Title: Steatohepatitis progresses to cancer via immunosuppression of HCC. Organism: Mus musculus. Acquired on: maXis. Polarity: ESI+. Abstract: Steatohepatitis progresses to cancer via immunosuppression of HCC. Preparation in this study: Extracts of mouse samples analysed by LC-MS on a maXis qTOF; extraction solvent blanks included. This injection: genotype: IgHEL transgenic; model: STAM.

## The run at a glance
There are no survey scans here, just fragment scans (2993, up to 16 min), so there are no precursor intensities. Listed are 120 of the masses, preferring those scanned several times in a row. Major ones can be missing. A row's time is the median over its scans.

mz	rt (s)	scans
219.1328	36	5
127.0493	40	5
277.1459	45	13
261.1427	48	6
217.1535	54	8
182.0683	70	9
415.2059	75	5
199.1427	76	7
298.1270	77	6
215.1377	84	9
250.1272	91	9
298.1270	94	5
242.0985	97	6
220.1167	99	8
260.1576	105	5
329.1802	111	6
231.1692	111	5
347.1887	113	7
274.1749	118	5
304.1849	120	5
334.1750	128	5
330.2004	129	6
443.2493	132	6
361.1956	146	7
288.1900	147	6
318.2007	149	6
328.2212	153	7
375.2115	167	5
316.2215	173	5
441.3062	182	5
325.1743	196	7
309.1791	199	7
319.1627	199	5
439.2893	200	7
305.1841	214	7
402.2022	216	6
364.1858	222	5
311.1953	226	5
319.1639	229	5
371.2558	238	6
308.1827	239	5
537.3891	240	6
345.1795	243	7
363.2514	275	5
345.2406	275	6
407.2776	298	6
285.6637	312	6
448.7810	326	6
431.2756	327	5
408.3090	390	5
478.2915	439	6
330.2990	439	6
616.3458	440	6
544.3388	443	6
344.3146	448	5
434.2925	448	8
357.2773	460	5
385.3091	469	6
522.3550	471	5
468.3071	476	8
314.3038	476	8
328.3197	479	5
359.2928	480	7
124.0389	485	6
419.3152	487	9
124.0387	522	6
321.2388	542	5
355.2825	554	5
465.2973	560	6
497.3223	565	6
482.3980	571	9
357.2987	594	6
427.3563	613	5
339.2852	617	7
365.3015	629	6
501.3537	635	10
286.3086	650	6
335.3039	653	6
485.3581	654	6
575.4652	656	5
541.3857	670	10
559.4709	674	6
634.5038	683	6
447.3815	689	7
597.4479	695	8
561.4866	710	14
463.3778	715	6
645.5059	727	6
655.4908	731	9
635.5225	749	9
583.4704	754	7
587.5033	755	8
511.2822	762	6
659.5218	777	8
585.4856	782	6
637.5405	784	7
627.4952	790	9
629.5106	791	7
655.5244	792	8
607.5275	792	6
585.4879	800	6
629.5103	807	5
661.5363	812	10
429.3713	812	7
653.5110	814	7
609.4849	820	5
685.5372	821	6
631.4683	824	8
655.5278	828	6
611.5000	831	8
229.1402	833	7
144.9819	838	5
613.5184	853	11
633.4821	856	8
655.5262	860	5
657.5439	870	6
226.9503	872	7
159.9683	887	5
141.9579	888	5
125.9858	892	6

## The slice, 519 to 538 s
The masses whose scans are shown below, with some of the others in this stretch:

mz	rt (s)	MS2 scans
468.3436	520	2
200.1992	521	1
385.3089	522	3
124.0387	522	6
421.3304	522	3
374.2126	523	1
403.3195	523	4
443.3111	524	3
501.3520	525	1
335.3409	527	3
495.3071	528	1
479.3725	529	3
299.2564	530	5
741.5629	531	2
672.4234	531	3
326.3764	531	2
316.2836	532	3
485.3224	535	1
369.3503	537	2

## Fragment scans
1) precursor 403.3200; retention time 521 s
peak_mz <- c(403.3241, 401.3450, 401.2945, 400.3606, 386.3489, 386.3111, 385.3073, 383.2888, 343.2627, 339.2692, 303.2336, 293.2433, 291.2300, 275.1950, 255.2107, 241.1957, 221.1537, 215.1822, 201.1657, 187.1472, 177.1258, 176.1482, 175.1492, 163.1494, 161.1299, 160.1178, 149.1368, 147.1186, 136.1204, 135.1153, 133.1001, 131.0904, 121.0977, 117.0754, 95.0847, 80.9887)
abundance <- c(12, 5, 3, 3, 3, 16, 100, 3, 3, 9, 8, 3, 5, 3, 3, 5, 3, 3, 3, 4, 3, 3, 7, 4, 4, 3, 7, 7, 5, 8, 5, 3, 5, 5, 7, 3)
Ion formula C26H43O3+; adduct and structure open. This scan alone may not settle the call. Estimated probability 0.97.
Fragment ions: 385.3073 = C26H41O2+ loss of H2O | 339.2692 = C24H35O+ | 291.2300 = C19H31O2+ loss of C7H12O | 241.1957 = C18H25+ loss of C8H18O3 | 135.1153 = C10H15+ | 133.1001 = C10H13+ | 95.0847 = C7H11+

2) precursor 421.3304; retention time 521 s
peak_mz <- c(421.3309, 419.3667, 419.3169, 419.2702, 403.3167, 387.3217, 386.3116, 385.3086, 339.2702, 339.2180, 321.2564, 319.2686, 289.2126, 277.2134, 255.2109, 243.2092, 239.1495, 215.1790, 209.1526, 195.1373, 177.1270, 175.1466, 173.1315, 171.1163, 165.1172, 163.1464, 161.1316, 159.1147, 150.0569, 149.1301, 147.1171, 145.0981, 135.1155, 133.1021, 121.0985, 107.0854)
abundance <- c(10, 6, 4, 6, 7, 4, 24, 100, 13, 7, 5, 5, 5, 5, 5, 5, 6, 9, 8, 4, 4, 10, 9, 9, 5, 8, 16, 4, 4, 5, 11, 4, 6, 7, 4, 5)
[M+H]+ of C26H44O4; a weak lead is CCOC(=O)CCC(C)C1CCC2C3CCC4CC(O)CCC4(C)C3CC(O)C12C or something close to it. Estimated probability 0.64.
Possible structures for C26H44O4 [M+H]+ (probability): CCOC(=O)CCC(C)C1CCC2C3CCC4CC(O)CCC4(C)C3CC(O)C12C 0.19 | CCOC(=O)CCC(C)C1CCC2C3CC(O)C4CC(O)CCC4(C)C3CCC12C 0.06 | CCOC(=O)CCC(C)C1CCC2C3C(O)CC4CC(O)CCC4(C)C3CCC12C 0.05 | other 0.70
Fragment ions: 421.3309 = C26H45O4+ (precursor) | 403.3167 = C26H43O3+ loss of H2O | 385.3086 = C26H41O2+ loss of 2 H2O | 321.2564 = C24H33+ | 289.2126 = C19H29O2+ loss of C7H16O2 | 277.2134 = C18H29O2+ loss of C8H16O2 | 243.2092 = C18H27+ loss of C8H18O4 | 215.1790 = C16H23+ | 209.1526 = C13H21O2+ | 195.1373 = C12H19O2+ | 177.1270 = C12H17O+ | 175.1466 = C13H19+ | 173.1315 = C13H17+ | 171.1163 = C13H15+ | 163.1464 = C12H19+ | 161.1316 = C12H17+ | 147.1171 = C11H15+ | 135.1155 = C10H15+ | 107.0854 = C8H11+

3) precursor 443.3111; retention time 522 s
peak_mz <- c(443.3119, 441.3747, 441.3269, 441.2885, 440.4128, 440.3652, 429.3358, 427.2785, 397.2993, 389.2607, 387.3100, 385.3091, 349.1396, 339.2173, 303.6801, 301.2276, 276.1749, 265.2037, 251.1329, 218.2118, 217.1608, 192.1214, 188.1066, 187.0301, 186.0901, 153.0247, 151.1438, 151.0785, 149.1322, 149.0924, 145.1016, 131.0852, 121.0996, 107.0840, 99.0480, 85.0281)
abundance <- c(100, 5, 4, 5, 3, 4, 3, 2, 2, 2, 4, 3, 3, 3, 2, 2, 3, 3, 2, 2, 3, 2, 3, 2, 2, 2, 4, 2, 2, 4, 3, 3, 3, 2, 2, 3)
Comes out with scan 2, and together they fit one molecule, C26H44O4, as [M+H]+ there and [M+Na]+ here. The ion is then C26H44NaO4+.

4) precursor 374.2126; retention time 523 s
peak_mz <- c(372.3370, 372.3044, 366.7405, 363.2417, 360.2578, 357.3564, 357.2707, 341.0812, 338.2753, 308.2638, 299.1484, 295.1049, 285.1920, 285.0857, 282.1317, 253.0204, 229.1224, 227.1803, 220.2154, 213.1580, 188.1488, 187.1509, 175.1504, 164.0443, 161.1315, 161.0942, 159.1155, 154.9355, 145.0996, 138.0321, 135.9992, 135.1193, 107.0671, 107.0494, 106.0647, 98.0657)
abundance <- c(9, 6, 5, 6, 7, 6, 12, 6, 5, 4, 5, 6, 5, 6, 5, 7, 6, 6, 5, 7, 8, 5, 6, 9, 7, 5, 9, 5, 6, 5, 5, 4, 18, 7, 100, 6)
Low-mass fragments fit 161.1315 C12H17+, 106.0647 C7H8N+. No formula scored well. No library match.

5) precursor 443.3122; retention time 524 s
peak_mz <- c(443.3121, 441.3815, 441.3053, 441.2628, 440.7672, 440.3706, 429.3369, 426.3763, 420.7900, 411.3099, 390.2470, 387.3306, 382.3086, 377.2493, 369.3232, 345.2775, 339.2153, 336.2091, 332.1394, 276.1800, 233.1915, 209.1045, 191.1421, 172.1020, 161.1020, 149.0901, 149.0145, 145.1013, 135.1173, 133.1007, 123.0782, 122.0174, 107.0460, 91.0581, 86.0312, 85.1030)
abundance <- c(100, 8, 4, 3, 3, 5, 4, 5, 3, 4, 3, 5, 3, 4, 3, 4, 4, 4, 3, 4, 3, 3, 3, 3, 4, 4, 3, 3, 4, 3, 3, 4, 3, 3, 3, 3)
Comes out with scan 2, and the two masses fit one molecule, C26H44O4, as [M+H]+ there and [M+Na]+ here. That would make the ion C26H44NaO4+.

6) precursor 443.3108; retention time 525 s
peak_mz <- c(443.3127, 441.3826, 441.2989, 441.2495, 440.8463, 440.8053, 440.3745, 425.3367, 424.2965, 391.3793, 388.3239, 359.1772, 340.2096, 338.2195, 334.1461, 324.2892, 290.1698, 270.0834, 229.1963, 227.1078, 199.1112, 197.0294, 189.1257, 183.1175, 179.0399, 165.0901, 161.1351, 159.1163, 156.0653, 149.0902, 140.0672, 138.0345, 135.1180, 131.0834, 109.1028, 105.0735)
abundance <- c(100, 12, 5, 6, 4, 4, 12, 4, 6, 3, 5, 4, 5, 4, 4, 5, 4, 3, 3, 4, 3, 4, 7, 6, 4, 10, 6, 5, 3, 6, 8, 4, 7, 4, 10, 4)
Comes out with scan 2, and the two masses fit one molecule, C26H44O4, as [M+H]+ there and [M+Na]+ here. The ion is then C26H44NaO4+.

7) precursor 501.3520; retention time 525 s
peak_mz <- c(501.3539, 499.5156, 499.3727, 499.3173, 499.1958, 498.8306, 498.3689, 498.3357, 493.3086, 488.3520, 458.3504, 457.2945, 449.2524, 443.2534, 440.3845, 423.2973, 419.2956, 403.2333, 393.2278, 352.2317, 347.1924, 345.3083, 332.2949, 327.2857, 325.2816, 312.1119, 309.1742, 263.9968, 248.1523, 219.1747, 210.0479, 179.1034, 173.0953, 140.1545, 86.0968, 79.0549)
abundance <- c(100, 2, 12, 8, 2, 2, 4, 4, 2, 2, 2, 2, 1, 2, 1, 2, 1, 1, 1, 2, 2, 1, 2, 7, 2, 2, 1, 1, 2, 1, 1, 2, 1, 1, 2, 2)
Low-mass fragments fit 86.0968 C5H12N+, 79.0549 C6H7+. No formula scored well. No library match.

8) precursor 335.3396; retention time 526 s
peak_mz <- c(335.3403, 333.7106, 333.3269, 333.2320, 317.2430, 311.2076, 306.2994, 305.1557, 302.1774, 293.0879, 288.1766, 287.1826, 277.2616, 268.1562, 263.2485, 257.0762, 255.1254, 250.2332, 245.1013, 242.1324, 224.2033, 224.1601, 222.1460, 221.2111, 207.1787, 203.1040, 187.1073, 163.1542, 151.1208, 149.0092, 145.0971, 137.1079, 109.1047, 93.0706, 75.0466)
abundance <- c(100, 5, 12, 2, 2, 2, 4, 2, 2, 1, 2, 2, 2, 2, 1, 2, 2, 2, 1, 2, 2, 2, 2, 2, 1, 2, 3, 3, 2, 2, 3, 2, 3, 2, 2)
Low-mass fragments fit 163.1542 C6H19N4O+, 93.0706 C7H9+. No formula scored well. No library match.

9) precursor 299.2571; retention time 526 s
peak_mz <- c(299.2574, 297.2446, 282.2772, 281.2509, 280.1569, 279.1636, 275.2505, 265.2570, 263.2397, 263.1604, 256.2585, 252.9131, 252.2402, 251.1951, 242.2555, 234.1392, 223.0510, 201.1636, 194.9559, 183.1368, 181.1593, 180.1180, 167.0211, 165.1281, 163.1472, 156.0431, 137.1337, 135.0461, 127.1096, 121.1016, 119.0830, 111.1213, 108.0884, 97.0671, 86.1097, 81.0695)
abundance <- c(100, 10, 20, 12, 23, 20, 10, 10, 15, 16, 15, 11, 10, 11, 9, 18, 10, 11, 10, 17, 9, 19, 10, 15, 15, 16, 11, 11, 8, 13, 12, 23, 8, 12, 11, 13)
Best ion formula, uncertain: C18H35O3+. Much of the strong signal is not assigned to this ion.

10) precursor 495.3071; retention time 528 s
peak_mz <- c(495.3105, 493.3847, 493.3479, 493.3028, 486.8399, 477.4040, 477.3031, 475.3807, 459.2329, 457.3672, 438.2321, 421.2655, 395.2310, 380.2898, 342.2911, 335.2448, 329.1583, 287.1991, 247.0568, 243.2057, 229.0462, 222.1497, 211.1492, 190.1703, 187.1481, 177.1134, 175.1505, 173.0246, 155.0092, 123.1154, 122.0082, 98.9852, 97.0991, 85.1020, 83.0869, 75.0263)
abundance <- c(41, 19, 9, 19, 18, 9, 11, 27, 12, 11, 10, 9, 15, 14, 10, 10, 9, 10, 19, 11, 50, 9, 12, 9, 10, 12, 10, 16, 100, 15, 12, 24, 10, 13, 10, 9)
Tentatively the lipid LPG O-18:2 (C24H47O8P, [M+H]+).

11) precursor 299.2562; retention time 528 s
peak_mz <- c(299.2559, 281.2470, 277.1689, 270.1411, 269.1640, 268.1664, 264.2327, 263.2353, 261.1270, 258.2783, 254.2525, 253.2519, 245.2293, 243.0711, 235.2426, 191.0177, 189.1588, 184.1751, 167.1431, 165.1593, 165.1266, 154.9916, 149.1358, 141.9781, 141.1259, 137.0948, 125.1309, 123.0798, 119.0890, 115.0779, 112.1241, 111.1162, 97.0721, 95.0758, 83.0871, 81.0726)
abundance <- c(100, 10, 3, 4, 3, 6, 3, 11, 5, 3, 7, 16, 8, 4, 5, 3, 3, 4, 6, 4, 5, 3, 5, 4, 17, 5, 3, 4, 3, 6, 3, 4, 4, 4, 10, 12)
Best ion formula, uncertain: C18H35O3+.

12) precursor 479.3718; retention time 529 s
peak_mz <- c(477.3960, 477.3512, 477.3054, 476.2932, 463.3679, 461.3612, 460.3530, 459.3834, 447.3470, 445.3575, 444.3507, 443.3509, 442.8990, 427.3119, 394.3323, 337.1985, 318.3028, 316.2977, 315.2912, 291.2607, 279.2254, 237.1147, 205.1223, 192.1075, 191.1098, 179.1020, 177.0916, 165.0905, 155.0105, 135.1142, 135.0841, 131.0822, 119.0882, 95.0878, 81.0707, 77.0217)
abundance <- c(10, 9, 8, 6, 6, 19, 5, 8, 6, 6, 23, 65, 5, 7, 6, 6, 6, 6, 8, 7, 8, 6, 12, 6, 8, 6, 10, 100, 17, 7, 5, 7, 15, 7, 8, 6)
Ion formula C29H51O5+; adduct and structure open. Estimated probability 0.98.
Fragment ions: 461.3612 = C29H49O4+ loss of H2O | 447.3470 = C28H47O4+ loss of CH4O | 443.3509 = C29H47O3+ loss of 2 H2O | 337.1985 = C19H29O5+ loss of C10H22 | 205.1223 = C13H17O2+ | 177.0916 = C11H13O2+ | 165.0905 = C10H13O2+ | 81.0707 = C6H9+ | 77.0217 = C2H5O3+

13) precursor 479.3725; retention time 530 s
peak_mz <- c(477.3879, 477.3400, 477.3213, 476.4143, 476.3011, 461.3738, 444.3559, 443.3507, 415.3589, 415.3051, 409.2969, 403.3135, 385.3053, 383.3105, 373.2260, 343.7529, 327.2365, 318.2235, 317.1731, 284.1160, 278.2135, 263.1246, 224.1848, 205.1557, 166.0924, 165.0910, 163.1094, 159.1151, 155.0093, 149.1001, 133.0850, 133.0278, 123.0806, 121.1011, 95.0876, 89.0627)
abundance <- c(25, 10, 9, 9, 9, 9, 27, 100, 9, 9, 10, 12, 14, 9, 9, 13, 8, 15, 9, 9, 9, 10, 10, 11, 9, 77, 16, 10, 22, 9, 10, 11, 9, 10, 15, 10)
Best ion formula, uncertain: C29H51O5+. Estimated probability 0.89.
Fragment ions: 443.3507 = C29H47O3+ loss of 2 H2O | 385.3053 = C26H41O2+ | 263.1246 = C15H19O4+ | 165.0910 = C10H13O2+ | 159.1151 = C12H15+ | 133.0278 = C8H5O2+ | 123.0806 = C8H11O+ | 121.1011 = C9H13+

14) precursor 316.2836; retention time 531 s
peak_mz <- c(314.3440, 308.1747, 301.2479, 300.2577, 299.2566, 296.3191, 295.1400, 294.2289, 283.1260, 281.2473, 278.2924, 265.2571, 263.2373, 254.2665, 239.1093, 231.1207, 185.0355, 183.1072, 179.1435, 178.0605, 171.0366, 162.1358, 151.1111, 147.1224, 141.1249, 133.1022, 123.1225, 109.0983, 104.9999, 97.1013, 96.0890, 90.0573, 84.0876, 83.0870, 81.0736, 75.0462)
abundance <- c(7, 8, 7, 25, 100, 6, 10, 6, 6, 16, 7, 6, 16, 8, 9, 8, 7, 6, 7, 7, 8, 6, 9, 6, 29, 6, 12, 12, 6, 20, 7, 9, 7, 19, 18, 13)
Likely formula C18H34O3 ([M+NH4]+, ion C18H38NO3+). Estimated probability 0.90.
Possible structures for C18H34O3 [M+NH4]+ (probability): FA 18:1+1O, CCCCCCCCC1OC1CCCCCCCC(=O)O 0.40 | 12-Oxooctadecanoic acid, CCCCCCC(=O)CCCCCCCCCCC(=O)O 0.09 | 10-Oxooctadecanoic acid, CCCCCCCCC(=O)CCCCCCCCC(=O)O 0.09 | 9-Oxooctadecanoic acid, CCCCCCCCCC(=O)CCCCCCCC(=O)O 0.03 | other 0.39
Fragment ions: 299.2566 = C18H35O3+ loss of NH3 | 281.2473 = C18H33O2+ loss of H2O + NH3 | 263.2373 = C18H31O+ loss of 2 H2O + NH3 | 151.1111 = C10H15O+ | 97.1013 = C7H13+

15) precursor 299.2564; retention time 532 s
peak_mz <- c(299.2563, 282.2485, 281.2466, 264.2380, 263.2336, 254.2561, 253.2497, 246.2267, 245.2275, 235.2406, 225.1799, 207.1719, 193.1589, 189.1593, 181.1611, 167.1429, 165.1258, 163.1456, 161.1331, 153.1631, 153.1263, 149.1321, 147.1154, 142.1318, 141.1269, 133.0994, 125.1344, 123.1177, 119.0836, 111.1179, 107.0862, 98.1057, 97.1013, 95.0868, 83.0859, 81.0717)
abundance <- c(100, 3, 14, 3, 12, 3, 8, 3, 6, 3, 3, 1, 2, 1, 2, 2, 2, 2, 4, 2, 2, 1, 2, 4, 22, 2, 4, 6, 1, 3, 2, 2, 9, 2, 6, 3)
Comes out with scan 14, and together they fit one molecule, C18H34O3, as [M+NH4]+ there and [M+H]+ here. The ion is then C18H35O3+.
Possible structures for C18H34O3 [M+H]+ (probability): 10-Oxooctadecanoic acid, CCCCCCCCC(=O)CCCCCCCCC(=O)O 0.26 | FA 18:1+1O, CCCCCCCCC1OC1CCCCCCCC(=O)O 0.05 | other 0.69
Fragment ions: 299.2563 = C18H35O3+ (precursor) | 281.2466 = C18H33O2+ loss of H2O | 263.2336 = C18H31O+ loss of 2 H2O | 253.2497 = C17H33O+ loss of CH2O2 | 235.2406 = C17H31+ loss of CH2O2 + H2O | 167.1429 = C11H19O+ loss of C7H16O2 | 161.1331 = C12H17+ | 153.1631 = C11H21+ loss of C7H14O3 | 153.1263 = C10H17O+ loss of C8H18O2 | 149.1321 = C11H17+ | 147.1154 = C11H15+ | 141.1269 = C9H17O+ loss of C9H18O2 | 133.0994 = C10H13+ | 107.0862 = C8H11+ | 97.1013 = C7H13+ | 83.0859 = C6H11+

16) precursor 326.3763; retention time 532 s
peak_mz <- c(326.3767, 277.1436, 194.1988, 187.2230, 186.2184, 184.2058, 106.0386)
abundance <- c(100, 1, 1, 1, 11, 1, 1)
Best ion formula, uncertain: C22H48N+. This scan alone may not settle the call.

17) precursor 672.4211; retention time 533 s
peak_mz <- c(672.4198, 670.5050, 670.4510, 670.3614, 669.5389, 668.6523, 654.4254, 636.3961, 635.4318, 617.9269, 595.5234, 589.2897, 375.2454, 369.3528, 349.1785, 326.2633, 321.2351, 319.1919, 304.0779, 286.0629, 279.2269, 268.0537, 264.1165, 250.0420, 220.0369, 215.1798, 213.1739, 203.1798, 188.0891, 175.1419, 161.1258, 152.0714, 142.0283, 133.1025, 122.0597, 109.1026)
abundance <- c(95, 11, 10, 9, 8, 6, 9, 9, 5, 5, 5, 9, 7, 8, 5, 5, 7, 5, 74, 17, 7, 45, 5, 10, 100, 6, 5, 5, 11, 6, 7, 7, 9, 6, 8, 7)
Best ion formula, uncertain: C35H63NO9P+. Estimated probability 0.66.
Fragment ions: 672.4198 = C35H63NO9P+ (precursor) | 636.3961 = C35H59NO7P+ loss of 2 H2O | 369.3528 = C27H45+ | 215.1798 = C16H23+ | 203.1798 = C15H23+ | 122.0597 = C7H8NO+

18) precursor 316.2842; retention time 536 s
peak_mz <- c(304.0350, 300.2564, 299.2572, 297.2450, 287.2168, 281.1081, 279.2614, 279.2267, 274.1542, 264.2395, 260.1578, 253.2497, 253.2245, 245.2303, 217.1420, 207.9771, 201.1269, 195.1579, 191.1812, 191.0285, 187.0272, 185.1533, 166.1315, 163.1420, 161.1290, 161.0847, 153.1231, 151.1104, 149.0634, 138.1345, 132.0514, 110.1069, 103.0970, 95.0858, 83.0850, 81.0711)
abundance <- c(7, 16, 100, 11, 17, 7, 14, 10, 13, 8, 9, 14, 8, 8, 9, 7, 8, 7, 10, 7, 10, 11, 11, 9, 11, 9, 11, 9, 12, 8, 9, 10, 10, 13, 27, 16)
Best ion formula, uncertain: C18H38NO3+. Estimated probability 0.87.
Possible structures for C18H34O3 [M+NH4]+ (probability): FA 18:1+1O, CCCCCCCCC1OC1CCCCCCCC(=O)O 0.34 | 12-Oxooctadecanoic acid, CCCCCCC(=O)CCCCCCCCCCC(=O)O 0.10 | 10-Oxooctadecanoic acid, CCCCCCCCC(=O)CCCCCCCCC(=O)O 0.05 | 4-Oxooctadecanoic acid, CCCCCCCCCCCCCCC(=O)CCC(=O)O 0.03 | 6-keto stearic acid, CCCCCCCCCCCCC(=O)CCCCC(=O)O 0.03 | other 0.45
Fragment ions: 299.2572 = C18H35O3+ loss of NH3 | 253.2497 = C17H33O+ loss of CH5NO2 | 185.1533 = C11H21O2+ loss of C7H17NO | 151.1104 = C10H15O+ | 95.0858 = C7H11+ | 83.0850 = C6H11+

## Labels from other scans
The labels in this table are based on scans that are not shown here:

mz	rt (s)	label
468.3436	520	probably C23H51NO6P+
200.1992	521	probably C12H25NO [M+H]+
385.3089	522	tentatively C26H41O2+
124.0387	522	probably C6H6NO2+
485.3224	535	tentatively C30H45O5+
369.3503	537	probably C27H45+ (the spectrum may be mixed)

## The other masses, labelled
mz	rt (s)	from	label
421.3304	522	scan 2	tentatively CCOC(=O)CCC(C)C1CCC2C3CCC4CC(O)CCC4(C)C3CC(O)C12C or an isomer, C26H44O4 [M+H]+
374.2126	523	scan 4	unknown
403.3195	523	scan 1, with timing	probably [M+H-H2O]+ of the molecule that gives 421.3304 (C26H44O4)
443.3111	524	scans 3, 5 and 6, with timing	probably [M+Na]+ of the molecule that gives 421.3304 (C26H44O4)
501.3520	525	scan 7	unknown
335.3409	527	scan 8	unknown
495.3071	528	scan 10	tentatively LPG O-18:2, C24H47O8P [M+H]+
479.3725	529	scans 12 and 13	C29H51O5+
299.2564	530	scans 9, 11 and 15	probably C18H34O3 [M+H]+
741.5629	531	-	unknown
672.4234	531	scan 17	tentatively C35H63NO9P+
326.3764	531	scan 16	tentatively C22H48N+
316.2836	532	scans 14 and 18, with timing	probably [M+NH4]+ of the molecule that gives 299.2564 (C18H34O3)

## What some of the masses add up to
- At 522 s, 3 masses probably come from one molecule, tentatively CCOC(=O)CCC(C)C1CCC2C3CCC4CC(O)CCC4(C)C3CC(O)C12C or an isomer (C26H44O4): 421.3304 [M+H]+, 443.3111 [M+Na]+ and 403.3195 [M+H-H2O]+.
- At 530 s, 2 masses probably come from one molecule, C18H34O3: 299.2564 [M+H]+ and 316.2836 [M+NH4]+.